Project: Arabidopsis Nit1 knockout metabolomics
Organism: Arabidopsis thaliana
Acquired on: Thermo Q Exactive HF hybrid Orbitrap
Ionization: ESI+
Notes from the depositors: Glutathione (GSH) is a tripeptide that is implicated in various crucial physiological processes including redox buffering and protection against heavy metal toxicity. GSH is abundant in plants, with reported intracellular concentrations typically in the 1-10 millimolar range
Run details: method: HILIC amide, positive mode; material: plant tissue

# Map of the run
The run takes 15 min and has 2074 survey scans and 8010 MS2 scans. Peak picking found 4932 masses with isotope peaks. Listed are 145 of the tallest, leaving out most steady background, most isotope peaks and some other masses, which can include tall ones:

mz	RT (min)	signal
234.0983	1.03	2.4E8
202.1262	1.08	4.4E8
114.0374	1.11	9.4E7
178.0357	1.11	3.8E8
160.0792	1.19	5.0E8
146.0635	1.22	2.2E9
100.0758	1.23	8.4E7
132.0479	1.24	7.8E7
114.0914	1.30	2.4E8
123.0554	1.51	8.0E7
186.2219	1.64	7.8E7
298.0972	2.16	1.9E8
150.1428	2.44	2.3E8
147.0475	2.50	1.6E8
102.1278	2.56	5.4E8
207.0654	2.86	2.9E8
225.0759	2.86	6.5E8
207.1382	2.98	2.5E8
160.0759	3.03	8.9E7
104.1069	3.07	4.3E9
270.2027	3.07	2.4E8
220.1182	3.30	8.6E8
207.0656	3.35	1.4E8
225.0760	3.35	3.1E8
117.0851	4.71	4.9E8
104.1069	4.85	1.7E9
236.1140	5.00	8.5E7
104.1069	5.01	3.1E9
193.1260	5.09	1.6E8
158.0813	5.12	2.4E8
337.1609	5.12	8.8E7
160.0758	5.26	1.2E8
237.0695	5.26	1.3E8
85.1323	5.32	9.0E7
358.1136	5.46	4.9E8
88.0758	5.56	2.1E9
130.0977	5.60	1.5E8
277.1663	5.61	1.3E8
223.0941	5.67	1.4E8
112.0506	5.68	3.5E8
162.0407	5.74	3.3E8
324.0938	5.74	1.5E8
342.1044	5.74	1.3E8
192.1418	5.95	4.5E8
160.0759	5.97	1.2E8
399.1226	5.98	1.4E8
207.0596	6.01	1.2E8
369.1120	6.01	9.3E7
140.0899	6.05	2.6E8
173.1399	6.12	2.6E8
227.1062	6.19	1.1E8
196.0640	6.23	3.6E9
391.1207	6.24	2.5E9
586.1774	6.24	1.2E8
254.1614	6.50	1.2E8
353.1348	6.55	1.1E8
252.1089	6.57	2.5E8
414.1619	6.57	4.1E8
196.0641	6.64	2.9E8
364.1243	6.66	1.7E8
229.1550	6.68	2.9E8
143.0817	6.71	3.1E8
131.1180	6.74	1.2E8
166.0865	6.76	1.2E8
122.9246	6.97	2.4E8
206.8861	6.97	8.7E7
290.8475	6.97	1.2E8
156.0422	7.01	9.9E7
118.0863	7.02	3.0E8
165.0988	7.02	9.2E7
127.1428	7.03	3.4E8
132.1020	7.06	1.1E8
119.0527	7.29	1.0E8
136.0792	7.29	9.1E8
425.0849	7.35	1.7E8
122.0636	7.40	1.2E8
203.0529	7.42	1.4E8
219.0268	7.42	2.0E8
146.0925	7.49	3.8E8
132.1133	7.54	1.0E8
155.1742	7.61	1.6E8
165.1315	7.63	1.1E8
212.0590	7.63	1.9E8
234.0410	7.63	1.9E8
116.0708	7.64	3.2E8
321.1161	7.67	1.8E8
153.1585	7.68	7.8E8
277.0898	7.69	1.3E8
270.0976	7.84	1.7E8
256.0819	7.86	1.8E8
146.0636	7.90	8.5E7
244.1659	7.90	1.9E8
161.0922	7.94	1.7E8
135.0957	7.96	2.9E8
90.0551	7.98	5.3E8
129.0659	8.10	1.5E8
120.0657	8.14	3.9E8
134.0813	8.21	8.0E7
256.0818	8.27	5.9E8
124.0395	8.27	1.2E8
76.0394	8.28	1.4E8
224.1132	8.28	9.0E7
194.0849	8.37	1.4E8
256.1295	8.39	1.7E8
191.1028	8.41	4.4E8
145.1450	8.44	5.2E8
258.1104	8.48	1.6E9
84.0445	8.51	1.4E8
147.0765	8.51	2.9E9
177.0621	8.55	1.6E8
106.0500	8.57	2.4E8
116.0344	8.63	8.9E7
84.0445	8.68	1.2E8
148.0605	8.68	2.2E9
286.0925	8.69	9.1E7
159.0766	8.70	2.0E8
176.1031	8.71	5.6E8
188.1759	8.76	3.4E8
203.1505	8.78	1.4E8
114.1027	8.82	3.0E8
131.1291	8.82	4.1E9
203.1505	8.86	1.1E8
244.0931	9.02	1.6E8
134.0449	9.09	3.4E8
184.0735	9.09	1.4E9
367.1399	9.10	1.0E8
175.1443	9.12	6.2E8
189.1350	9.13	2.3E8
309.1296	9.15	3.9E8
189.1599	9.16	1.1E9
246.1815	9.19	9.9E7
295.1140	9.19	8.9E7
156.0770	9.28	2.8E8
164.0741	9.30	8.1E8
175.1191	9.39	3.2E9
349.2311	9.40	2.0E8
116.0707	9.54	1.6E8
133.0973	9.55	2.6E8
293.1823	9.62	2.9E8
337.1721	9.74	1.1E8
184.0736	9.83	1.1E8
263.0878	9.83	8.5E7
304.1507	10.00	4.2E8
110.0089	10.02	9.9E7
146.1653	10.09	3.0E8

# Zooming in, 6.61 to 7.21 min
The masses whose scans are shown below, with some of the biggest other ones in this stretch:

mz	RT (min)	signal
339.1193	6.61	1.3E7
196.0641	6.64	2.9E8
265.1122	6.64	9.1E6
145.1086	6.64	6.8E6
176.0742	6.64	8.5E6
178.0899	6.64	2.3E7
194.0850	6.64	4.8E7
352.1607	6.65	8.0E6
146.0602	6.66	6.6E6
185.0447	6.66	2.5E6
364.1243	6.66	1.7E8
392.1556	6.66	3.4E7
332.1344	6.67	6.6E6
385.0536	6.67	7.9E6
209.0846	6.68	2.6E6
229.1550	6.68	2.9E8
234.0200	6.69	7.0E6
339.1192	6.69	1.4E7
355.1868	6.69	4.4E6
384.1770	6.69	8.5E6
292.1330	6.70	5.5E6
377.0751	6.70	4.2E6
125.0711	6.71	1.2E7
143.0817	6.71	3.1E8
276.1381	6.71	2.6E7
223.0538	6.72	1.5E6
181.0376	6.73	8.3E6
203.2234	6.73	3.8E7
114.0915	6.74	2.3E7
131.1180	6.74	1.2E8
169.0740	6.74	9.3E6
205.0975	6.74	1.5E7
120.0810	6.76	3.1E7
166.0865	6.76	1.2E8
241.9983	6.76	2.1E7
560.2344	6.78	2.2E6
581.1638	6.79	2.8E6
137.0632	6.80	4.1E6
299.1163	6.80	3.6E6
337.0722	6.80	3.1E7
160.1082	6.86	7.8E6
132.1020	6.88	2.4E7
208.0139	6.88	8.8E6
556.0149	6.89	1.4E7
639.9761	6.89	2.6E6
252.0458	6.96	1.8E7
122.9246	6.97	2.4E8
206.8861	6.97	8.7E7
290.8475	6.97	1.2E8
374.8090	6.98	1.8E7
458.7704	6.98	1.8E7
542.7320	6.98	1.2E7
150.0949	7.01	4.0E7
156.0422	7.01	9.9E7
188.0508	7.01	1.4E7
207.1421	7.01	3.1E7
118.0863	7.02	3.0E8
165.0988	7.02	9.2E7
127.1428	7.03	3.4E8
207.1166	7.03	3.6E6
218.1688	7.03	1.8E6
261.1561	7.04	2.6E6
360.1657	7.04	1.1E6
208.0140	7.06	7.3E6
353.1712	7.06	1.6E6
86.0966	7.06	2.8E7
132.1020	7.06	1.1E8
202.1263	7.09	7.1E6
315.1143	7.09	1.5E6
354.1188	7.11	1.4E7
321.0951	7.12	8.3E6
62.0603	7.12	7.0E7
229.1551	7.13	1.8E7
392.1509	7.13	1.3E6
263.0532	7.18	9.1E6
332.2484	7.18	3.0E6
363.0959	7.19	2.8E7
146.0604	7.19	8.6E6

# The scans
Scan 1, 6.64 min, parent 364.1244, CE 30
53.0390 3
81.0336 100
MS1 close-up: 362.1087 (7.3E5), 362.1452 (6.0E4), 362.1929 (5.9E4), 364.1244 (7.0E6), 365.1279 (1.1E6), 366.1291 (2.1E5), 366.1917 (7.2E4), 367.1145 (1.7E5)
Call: The ion is C14H22NO10+.
Annotated peaks:
- 81.0336 = C5H5O+

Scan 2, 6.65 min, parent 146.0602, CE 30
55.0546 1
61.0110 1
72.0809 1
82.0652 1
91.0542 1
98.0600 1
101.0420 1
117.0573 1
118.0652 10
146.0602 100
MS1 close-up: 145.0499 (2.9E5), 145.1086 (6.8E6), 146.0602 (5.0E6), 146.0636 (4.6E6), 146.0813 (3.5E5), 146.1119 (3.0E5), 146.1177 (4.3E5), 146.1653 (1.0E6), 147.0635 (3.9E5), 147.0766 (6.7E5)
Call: The ion is C9H8NO+.
Annotated peaks:
- 146.0602 = C9H8NO+ precursor
- 118.0652 = C8H8N+ (loss of CO)
- 91.0542 = C7H7+ (loss of C2HNO)

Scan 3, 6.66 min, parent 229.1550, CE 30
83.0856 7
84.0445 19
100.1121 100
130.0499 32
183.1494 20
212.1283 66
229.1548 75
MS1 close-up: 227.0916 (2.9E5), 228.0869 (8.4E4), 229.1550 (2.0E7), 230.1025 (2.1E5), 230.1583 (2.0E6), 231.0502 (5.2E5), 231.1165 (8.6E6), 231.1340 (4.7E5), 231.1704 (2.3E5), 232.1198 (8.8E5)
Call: Likely formula C11H20N2O3 ([M+H]+, ion C11H21N2O3+).
Chance of each structure for C11H20N2O3 [M+H]+:
- 2-amino-5-(cyclohexylamino)-5-oxopentanoic acid, NC(CCC(=O)NC1CCCCC1)C(=O)O, p=49%
- other, p=51%
Annotated peaks:
- 229.1548 = C11H21N2O3+ precursor
- 212.1283 = C11H18NO3+ (loss of NH3)
- 183.1494 = C10H19N2O+ (loss of CH2O2)
- 130.0499 = C5H8NO3+ (loss of C6H13N)
- 100.1121 = C6H14N+ (loss of C5H7NO3)
- 84.0445 = C4H6NO+ (loss of C7H15NO2)
- 83.0856 = C6H11+ (loss of C5H10N2O3)

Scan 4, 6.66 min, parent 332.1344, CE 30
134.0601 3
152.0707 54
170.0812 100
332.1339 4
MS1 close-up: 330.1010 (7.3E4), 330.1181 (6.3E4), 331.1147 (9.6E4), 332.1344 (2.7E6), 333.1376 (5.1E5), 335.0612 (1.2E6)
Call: Likely formula C14H21NO8 ([M+H]+, ion C14H22NO8+). Likely class: Pyridines and derivatives.
Chance of each structure for C14H21NO8 [M+H]+:
- Pyridoxine + O-Hex, Cc1ncc(COC2OC(CO)C(O)C(O)C2O)c(CO)c1O, p=16%
- Cc1ncc(CO)c(CO)c1OC1OC(CO)C(O)C(O)C1O (in silico), p=5%
- other, p=79%
Annotated peaks:
- 332.1339 = C14H22NO8+ precursor
- 170.0812 = C8H12NO3+ (loss of C6H10O5)
- 152.0707 = C8H10NO2+ (loss of C6H12O6)

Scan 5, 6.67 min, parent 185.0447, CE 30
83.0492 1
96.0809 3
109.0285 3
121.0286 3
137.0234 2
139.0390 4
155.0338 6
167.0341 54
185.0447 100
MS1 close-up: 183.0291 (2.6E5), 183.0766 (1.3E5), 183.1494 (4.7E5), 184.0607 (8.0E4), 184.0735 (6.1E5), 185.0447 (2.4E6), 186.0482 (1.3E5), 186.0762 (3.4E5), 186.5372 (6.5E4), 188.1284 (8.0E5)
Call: Likely formula C8H8O5 ([M+H]+, ion C8H9O5+).
Annotated peaks:
- 185.0447 = C8H9O5+ precursor
- 167.0341 = C8H7O4+ (loss of H2O)
- 155.0338 = C7H7O4+ (loss of CH2O)
- 139.0390 = C7H7O3+ (loss of CH2O2)
- 121.0286 = C7H5O2+ (loss of CH2O2 + H2O)
- 109.0285 = C6H5O2+ (loss of C2H4O3)

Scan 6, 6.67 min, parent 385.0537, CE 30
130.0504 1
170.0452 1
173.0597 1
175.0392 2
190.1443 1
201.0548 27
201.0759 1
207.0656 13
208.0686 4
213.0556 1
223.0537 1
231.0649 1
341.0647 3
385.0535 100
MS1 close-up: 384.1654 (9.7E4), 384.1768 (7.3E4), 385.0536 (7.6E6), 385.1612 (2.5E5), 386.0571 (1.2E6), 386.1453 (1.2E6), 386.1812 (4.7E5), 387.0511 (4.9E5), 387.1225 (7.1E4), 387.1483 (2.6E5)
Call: Likely formula C14H18O10 ([M+K]+, ion C14H18KO10+). Another ion of the same compound would help confirm this.
Annotated peaks:
- 385.0535 = C14H18KO10+ precursor
- 341.0647 = C13H18KO8+ (loss of CO2)
- 207.0656 = C11H11O4+ (loss of C3H7KO6)
- 201.0548 = C12H9O3+
- 175.0392 = C10H7O3+

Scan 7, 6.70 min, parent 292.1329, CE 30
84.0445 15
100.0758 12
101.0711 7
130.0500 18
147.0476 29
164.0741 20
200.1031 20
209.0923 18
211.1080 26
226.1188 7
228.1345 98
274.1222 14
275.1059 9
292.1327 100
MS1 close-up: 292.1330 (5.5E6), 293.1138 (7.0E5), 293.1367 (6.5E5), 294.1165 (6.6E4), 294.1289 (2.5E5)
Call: Likely formula C11H21N3O4S ([M+H]+, ion C11H22N3O4S+).
Annotated peaks:
- 292.1327 = C11H22N3O4S+ precursor
- 275.1059 = C11H19N2O4S+ (loss of NH3)
- 274.1222 = C11H20N3O3S+ (loss of H2O)
- 228.1345 = C10H18N3O3+ (loss of CH4OS)
- 226.1188 = C10H16N3O3+
- 211.1080 = C10H15N2O3+
- 209.0923 = C10H13N2O3+
- 200.1031 = C8H14N3O3+ (loss of C3H8OS)
- 164.0741 = C6H14NO2S+ (loss of C5H8N2O2)
- 147.0476 = C6H11O2S+ (loss of C5H11N3O2)
- 130.0500 = C5H8NO3+ (loss of C6H14N2OS)
- 101.0711 = C4H9N2O+ (loss of C7H13NO3S)
- 100.0758 = C5H10NO+ (loss of C6H12N2O3S)
- 84.0445 = C4H6NO+

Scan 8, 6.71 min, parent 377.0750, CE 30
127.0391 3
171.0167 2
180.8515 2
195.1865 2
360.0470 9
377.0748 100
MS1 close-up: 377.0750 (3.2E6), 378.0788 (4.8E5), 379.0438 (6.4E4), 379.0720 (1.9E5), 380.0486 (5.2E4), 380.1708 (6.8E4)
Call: The ion is C15H18KN2O7+. Another ion of the same compound would help confirm this.

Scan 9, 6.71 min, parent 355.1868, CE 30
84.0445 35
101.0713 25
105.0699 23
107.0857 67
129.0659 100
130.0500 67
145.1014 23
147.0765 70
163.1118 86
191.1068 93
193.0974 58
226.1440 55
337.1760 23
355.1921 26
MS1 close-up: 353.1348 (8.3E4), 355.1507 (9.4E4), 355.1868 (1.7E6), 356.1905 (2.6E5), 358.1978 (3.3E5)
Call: Likely formula C17H26N2O6 ([M+H]+, ion C17H27N2O6+).
Annotated peaks:
- 337.1760 = C17H25N2O5+ (loss of H2O)
- 226.1440 = C12H20NO3+ (loss of C5H7NO3)
- 193.0974 = C10H13N2O2+ (loss of C7H14O4)
- 191.1068 = C12H15O2+ (loss of C5H12N2O4)
- 163.1118 = C11H15O+ (loss of C6H12N2O5)
- 147.0765 = C5H11N2O3+
- 145.1014 = C11H13+
- 130.0500 = C5H8NO3+
- 129.0659 = C5H9N2O2+
- 107.0857 = C8H11+
- 105.0699 = C8H9+
- 101.0713 = C4H9N2O+
- 84.0445 = C4H6NO+

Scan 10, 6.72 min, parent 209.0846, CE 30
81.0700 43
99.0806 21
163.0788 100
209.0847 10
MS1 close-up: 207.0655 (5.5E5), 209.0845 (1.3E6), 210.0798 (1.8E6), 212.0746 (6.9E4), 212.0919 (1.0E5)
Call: Likely formula C8H16O4S ([M+H]+, ion C8H17O4S+).
Chance of each structure for C8H16O4S [M+H]+:
- C[S+]([O-])CCCCCC(O)C(=O)O (in silico), p=15%
- CS(=O)CCCCC(C)(O)C(=O)O (in silico), p=3%
- other, p=82%
Annotated peaks:
- 209.0847 = C8H17O4S+ precursor
- 163.0788 = C7H15O2S+ (loss of CH2O2)
- 99.0806 = C6H11O+ (loss of C2H6O3S)
- 81.0700 = C6H9+

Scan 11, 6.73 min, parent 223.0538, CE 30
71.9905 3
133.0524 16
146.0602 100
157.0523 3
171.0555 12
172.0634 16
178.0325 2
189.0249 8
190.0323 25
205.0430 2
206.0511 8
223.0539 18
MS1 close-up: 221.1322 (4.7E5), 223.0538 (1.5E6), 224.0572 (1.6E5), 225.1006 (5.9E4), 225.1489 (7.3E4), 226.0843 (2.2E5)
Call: The ion is C10H11N2O2S+.
Annotated peaks:
- 223.0539 = C10H11N2O2S+ precursor
- 172.0634 = C10H8N2O+•
- 171.0555 = C10H7N2O+
- 146.0602 = C9H8NO+ (loss of CH3NOS)
- 133.0524 = C8H7NO+•

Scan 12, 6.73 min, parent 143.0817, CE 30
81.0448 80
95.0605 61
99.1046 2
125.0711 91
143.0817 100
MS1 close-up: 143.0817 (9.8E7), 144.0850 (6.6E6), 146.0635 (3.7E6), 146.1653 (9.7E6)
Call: Likely formula C6H10N2O2 ([M+H]+, ion C6H11N2O2+).
Annotated peaks:
- 143.0817 = C6H11N2O2+ precursor
- 125.0711 = C6H9N2O+ (loss of H2O)
- 95.0605 = C5H7N2+ (loss of CH4O2)
- 81.0448 = C4H5N2+ (loss of C2H6O2)

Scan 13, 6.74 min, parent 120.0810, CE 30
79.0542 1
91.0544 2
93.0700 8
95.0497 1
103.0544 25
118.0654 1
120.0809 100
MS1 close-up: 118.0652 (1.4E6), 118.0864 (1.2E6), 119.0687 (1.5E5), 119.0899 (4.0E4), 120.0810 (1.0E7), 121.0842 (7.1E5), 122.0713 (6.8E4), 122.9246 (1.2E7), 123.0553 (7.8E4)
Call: The ion is C8H10N+. Possibly formed in the source.
Annotated peaks:
- 120.0809 = C8H10N+ precursor
- 103.0544 = C8H7+ (loss of NH3)
- 93.0700 = C7H9+ (loss of HCN)
- 91.0544 = C7H7+ (loss of CH3N)

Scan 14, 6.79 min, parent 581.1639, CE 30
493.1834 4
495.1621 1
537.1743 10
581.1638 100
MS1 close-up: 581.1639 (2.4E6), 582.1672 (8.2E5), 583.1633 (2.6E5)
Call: Likely formula C25H34O13 ([M+K]+, ion C25H34KO13+). Another ion of the same compound would help confirm this.
Annotated peaks:
- 581.1638 = C25H34KO13+ precursor
- 537.1743 = C24H34KO11+ (loss of CO2)
- 495.1621 = C22H32KO10+ (loss of C3H2O3)
- 493.1834 = C23H34KO9+ (loss of C2O4)

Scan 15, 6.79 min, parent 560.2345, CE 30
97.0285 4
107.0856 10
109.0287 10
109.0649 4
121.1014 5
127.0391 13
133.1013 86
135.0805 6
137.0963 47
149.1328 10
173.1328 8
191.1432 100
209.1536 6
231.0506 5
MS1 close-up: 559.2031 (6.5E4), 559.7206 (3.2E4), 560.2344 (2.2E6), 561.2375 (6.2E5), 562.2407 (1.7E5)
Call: Comes out with scan 14, and the two masses fit one molecule, C25H34O13, as [M+K]+ there and [M+NH4]+ here. That would make the ion C25H38NO13+.
Chance of each structure for C25H34O13 [M+NH4]+:
- CC1=CC(=O)CC(C)(C)C1C=CC(C)OC1OC(COC(=O)CC(=O)O)C(O)C(OC(=O)CC(=O)O)C1O (in silico), p=11%
- other, p=89%
Annotated peaks:
- 231.0506 = C9H11O7+
- 209.1536 = C13H21O2+
- 191.1432 = C13H19O+
- 173.1328 = C13H17+
- 149.1328 = C11H17+
- 137.0963 = C9H13O+
- 135.0805 = C9H11O+
- 133.1013 = C10H13+
- 127.0391 = C6H7O3+
- 121.1014 = C9H13+
- 109.0649 = C7H9O+
- 109.0287 = C6H5O2+
- 107.0856 = C8H11+

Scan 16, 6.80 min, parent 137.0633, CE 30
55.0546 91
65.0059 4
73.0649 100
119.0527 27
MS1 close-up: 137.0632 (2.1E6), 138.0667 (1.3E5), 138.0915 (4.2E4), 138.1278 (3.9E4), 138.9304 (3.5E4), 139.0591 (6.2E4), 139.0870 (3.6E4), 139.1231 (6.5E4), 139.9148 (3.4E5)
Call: Likely formula C5H12O2S ([M+H]+, ion C5H13O2S+).
Annotated peaks:
- 119.0527 = C5H11OS+ (loss of H2O)
- 73.0649 = C4H9O+ (loss of CH4OS)
- 55.0546 = C4H7+

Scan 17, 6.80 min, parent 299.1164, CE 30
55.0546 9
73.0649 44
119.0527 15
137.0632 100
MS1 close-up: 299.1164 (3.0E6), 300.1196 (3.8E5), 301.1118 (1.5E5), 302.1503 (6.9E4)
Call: Likely formula C11H22O7S ([M+H]+, ion C11H23O7S+).
Annotated peaks:
- 137.0632 = C5H13O2S+ (loss of C6H10O5)
- 119.0527 = C5H11OS+ (loss of C6H12O6)
- 73.0649 = C4H9O+
- 55.0546 = C4H7+

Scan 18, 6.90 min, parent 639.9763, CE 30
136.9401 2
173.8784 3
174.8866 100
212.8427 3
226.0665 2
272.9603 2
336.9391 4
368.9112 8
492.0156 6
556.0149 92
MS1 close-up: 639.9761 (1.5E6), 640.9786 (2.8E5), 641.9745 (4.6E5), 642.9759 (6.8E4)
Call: Likely inorganic or metal-containing ion.

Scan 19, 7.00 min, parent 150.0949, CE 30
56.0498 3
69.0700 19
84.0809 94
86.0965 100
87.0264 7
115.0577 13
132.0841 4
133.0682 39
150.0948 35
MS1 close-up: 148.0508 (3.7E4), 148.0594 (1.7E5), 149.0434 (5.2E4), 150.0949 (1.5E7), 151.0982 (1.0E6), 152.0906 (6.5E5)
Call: Likely formula C6H15NOS ([M+H]+, ion C6H16NOS+).
Chance of each structure for C6H15NOS [M+H]+:
- 5-methylsulfinylpentan-1-amine, CS(=O)CCCCCN, p=32%
- other, p=68%
Annotated peaks:
- 150.0948 = C6H16NOS+ precursor
- 133.0682 = C6H13OS+ (loss of NH3)
- 115.0577 = C6H11S+ (loss of H2O + NH3)
- 87.0264 = C4H7S+
- 86.0965 = C5H12N+ (loss of CH4OS)
- 84.0809 = C5H10N+
- 69.0700 = C5H9+

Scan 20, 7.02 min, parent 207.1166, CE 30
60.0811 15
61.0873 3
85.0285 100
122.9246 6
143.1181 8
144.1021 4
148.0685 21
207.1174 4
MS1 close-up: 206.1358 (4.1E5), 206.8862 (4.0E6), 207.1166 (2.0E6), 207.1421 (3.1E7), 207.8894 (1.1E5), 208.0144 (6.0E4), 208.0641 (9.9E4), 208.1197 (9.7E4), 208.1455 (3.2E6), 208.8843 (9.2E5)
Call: Candidate ion formulas, none certain: C8H19N2O2S+ 0.86. If right, neutral C8H18N2O2S, [M+H]+. Assuming C8H19N2O2S+: fragment formulas: 143.1181 C7H15N2O+, 85.0285 C4H5O2+, 60.0811 C3H10N+. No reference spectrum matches. The spectrum may be mixed.

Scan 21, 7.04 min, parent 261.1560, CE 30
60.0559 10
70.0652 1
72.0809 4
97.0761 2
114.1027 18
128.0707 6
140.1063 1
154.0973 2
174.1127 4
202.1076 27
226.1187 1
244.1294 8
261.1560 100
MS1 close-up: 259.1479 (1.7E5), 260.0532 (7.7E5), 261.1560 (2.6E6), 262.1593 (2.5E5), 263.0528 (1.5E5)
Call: Likely formula C10H20N4O4 ([M+H]+, ion C10H21N4O4+).
Chance of each structure for C10H20N4O4 [M+H]+:
- N=C(N)NCCCCNC(CCC(=O)O)C(=O)O, p=24%
- other, p=76%
Annotated peaks:
- 261.1560 = C10H21N4O4+ precursor
- 244.1294 = C10H18N3O4+ (loss of NH3)
- 226.1187 = C10H16N3O3+ (loss of H2O + NH3)
- 202.1076 = C9H16NO4+ (loss of CH5N3)
- 174.1127 = C8H16NO3+ (loss of C2H5N3O)
- 154.0973 = C7H12N3O+ (loss of C3H9NO3)
- 128.0707 = C6H10NO2+ (loss of C4H11N3O2)
- 114.1027 = C5H12N3+ (loss of C5H9NO4)
- 97.0761 = C5H9N2+ (loss of C5H12N2O4)
- 72.0809 = C4H10N+ (loss of C6H11N3O4)

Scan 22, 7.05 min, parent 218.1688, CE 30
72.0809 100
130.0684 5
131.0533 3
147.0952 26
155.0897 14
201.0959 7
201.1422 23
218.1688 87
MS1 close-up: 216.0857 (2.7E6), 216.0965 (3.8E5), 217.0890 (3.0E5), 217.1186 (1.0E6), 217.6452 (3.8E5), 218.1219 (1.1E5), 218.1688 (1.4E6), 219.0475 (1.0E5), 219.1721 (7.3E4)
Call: Ion C10H24N3S+; neutral C10H23N3S, RDBE 1; structure open.
Annotated peaks:
- 218.1688 = C10H24N3S+ precursor
- 201.1422 = C10H21N2S+ (loss of NH3)
- 147.0952 = C6H15N2S+ (loss of C4H9N)
- 130.0684 = C6H12NS+ (loss of C4H12N2)
- 72.0809 = C4H10N+ (loss of C6H14N2S)

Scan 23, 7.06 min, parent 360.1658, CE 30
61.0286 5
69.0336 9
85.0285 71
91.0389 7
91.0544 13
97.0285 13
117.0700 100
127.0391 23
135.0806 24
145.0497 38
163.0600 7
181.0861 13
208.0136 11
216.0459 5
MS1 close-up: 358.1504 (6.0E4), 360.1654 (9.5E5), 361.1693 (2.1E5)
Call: Likely formula C16H22O8 ([M+NH4]+, ion C16H26NO8+).
Annotated peaks:
- 181.0861 = C10H13O3+ (loss of C6H13NO5)
- 163.0600 = C6H11O5+ (loss of C10H15NO3)
- 145.0497 = C6H9O4+
- 135.0806 = C9H11O+
- 127.0391 = C6H7O3+
- 117.0700 = C9H9+
- 97.0285 = C5H5O2+
- 91.0544 = C7H7+
- 91.0389 = C3H7O3+
- 85.0285 = C4H5O2+
- 69.0336 = C4H5O+
- 61.0286 = C2H5O2+

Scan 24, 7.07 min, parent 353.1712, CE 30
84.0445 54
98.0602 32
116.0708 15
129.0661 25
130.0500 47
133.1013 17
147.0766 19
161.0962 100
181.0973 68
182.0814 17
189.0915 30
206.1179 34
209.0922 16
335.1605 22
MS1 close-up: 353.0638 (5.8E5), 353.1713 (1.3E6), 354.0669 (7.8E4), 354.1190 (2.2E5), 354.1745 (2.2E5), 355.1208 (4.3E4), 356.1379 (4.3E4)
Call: Likely formula C17H24N2O6 ([M+H]+, ion C17H25N2O6+).
Annotated peaks:
- 335.1605 = C17H23N2O5+ (loss of H2O)
- 209.0922 = C10H13N2O3+ (loss of C7H12O3)
- 206.1179 = C12H16NO2+ (loss of C5H9NO4)
- 189.0915 = C12H13O2+ (loss of C5H12N2O4)
- 182.0814 = C9H12NO3+ (loss of C8H13NO3)
- 181.0973 = C9H13N2O2+ (loss of C8H12O4)
- 161.0962 = C11H13O+ (loss of C6H12N2O5)
- 147.0766 = C5H11N2O3+
- 133.1013 = C10H13+
- 130.0500 = C5H8NO3+
- 129.0661 = C5H9N2O2+
- 116.0708 = C5H10NO2+
- 98.0602 = C5H8NO+
- 84.0445 = C4H6NO+

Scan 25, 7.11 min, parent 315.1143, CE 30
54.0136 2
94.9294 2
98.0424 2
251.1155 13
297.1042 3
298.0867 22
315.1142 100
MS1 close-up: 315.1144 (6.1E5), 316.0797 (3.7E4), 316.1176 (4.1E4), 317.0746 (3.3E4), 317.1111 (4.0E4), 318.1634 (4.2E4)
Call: The ion is C12H24KN2O3S+. Another ion of the same compound would help confirm this.

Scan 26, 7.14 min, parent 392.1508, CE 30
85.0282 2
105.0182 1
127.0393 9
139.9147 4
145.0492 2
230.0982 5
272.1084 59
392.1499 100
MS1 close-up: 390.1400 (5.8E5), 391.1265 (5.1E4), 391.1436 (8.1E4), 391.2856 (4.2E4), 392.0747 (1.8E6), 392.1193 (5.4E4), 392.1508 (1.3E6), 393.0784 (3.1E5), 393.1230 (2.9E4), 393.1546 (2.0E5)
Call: By mass alone: 127.0393 C6H7O3+. Candidate ion formulas, none certain: C18H27NNaO5S+ 0.23; C13H31NO8PS+ 0.08. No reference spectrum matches. The spectrum may be mixed.

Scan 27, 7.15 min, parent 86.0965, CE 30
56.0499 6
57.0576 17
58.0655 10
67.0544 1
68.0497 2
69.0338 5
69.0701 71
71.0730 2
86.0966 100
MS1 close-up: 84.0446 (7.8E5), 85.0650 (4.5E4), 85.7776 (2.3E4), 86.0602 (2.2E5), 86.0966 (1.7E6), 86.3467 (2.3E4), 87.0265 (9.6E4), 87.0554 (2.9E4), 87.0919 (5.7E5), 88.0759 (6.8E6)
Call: The ion is C5H12N+.
Annotated peaks:
- 86.0966 = C5H12N+ precursor
- 69.0701 = C5H9+ (loss of NH3)
- 58.0655 = C3H8N+ (loss of C2H4)
- 56.0499 = C3H6N+ (loss of C2H6)

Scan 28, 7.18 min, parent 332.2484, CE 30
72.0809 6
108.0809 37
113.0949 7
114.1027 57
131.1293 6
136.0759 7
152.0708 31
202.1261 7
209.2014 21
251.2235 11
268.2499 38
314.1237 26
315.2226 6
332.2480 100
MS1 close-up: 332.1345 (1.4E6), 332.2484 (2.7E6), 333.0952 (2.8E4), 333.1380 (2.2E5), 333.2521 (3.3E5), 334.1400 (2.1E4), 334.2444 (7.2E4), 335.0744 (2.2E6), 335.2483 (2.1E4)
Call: Precursor loses NH3 to 315.2226. By mass alone: 131.1293 C5H15N4+, 114.1027 C5H12N3+, 108.0809 C7H10N+, 72.0809 C4H10N+. Candidate ion formulas, none certain: C15H34N5OS+ 0.09. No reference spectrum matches.

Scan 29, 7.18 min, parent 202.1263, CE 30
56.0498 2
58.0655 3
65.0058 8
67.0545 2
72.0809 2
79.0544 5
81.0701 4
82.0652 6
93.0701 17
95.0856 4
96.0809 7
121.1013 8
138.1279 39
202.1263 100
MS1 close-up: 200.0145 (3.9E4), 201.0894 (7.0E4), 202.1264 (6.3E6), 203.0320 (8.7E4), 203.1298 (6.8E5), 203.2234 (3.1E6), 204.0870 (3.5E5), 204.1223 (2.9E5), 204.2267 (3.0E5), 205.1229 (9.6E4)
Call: [M+H]+, C10H19NOS, CS(=O)CCCCCCCCC#N, 9-methanesulfinylnonanenitrile [level 2] A positional isomer or stereoisomer could give the same spectrum.
Annotated peaks:
- 202.1263 = C10H20NOS+ precursor
- 138.1279 = C9H16N+ (loss of CH4OS)
- 121.1013 = C9H13+
- 96.0809 = C6H10N+ (loss of C4H10OS)
- 95.0856 = C7H11+ (loss of C3H9NOS)
- 93.0701 = C7H9+
- 82.0652 = C5H8N+ (loss of C5H12OS)
- 81.0701 = C6H9+ (loss of C4H11NOS)
- 79.0544 = C6H7+

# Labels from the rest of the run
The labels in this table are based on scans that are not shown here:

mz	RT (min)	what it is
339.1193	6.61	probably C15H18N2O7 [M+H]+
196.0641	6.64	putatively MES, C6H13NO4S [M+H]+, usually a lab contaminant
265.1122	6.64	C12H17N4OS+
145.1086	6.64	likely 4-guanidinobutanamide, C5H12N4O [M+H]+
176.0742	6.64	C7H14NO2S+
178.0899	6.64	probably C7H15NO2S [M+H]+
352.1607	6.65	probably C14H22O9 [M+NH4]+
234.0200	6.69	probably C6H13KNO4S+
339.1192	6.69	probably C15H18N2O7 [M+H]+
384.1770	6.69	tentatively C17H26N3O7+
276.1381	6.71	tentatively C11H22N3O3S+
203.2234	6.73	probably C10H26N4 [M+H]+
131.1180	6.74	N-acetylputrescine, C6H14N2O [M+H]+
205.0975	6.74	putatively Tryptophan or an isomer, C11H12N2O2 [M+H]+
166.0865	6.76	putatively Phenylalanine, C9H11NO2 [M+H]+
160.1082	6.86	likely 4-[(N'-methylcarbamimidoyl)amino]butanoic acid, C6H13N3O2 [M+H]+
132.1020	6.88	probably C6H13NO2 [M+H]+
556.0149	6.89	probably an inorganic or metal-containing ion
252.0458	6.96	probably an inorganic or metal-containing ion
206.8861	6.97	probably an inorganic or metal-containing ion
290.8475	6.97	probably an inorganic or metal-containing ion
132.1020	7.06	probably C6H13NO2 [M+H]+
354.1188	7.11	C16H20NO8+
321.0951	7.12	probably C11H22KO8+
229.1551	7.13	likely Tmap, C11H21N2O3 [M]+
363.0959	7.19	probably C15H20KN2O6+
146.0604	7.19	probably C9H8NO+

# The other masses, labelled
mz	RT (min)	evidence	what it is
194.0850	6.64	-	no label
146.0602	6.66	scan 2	C9H8NO+
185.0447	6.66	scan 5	probably C8H8O5 [M+H]+
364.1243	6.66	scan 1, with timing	probably [M+NH4]+ of the molecule that gives 385.0536 (C14H18O10)
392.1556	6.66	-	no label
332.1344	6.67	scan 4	probably C14H21NO8 [M+H]+
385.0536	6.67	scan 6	probably C14H18O10 [M+K]+
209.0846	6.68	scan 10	probably C8H16O4S [M+H]+
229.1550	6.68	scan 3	probably C11H20N2O3 [M+H]+
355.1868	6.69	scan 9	probably C17H26N2O6 [M+H]+
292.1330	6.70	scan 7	probably C11H21N3O4S [M+H]+
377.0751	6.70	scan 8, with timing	probably [M+K]+ of the molecule that gives 339.1192 (C15H18N2O7)
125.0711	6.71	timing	probably [M+H-H2O]+ of the molecule that gives 143.0817 (C6H10N2O2)
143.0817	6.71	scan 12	probably C6H10N2O2 [M+H]+
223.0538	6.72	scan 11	C10H11N2O2S+
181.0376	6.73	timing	probably [M+K]+ of the molecule that gives 143.0817 (C6H10N2O2)
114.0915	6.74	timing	probably [M+H-NH3]+ of the molecule that gives 131.1180 (N-acetylputrescine)
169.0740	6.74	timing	probably [M+K]+ of the molecule that gives 131.1180 (N-acetylputrescine)
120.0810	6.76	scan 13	C8H10N+
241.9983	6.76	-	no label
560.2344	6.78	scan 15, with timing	probably [M+NH4]+ of the molecule that gives 581.1638 (C25H34O13)
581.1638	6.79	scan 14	probably C25H34O13 [M+K]+
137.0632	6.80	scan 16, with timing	C5H13O2S+, probably an in-source fragment of the molecule that gives 299.1163 (C11H22O7S)
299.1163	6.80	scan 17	probably C11H22O7S [M+H]+
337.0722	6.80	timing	probably [M+K]+ of the molecule that gives 299.1163 (C11H22O7S)
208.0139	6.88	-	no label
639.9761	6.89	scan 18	probably an inorganic or metal-containing ion
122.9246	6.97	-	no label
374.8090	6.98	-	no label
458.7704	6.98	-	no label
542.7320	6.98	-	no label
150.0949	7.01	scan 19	probably C6H15NOS [M+H]+
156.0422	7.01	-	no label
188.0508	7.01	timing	probably [M+K]+ of the molecule that gives 150.0949 (C6H15NOS)
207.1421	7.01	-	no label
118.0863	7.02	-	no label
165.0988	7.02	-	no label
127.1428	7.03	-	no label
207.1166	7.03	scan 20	no label
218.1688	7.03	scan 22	C10H24N3S+
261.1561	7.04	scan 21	probably C10H20N4O4 [M+H]+
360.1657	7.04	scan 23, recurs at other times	probably C16H22O8 [M+NH4]+ (perhaps background, or a peak's tail)
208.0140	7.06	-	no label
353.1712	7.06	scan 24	probably C17H24N2O6 [M+H]+
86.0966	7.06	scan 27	C5H12N+
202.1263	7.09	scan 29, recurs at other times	putatively 9-methanesulfinylnonanenitrile, C10H19NOS [M+H]+ (perhaps background, or a peak's tail)
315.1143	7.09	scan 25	probably C12H24KN2O3S+
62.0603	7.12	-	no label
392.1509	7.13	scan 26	no label
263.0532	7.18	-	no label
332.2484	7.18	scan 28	no label

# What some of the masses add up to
- At 6.67 min, 2 masses probably come from one molecule, C14H18O10: 385.0536 [M+K]+ and 364.1243 [M+NH4]+.
- At 6.69 min, 2 masses probably come from one molecule, C15H18N2O7: 339.1192 [M+H]+ and 377.0751 [M+K]+.
- At 6.71 min, 3 masses probably come from one molecule, C6H10N2O2: 143.0817 [M+H]+, 181.0376 [M+K]+ and 125.0711 [M+H-H2O]+.
- At 6.74 min, 3 masses probably come from one molecule, N-acetylputrescine (C6H14N2O): 131.1180 [M+H]+, 169.0740 [M+K]+ and 114.0915 [M+H-NH3]+.
- At 6.79 min, 2 masses probably come from one molecule, C25H34O13: 581.1638 [M+K]+ and 560.2344 [M+NH4]+.
- At 6.80 min, 3 masses probably come from one molecule, C11H22O7S: 299.1163 [M+H]+, 337.0722 [M+K]+ and 137.0632 fragment.
- At 7.01 min, 2 masses probably come from one molecule, C6H15NOS: 150.0949 [M+H]+ and 188.0508 [M+K]+.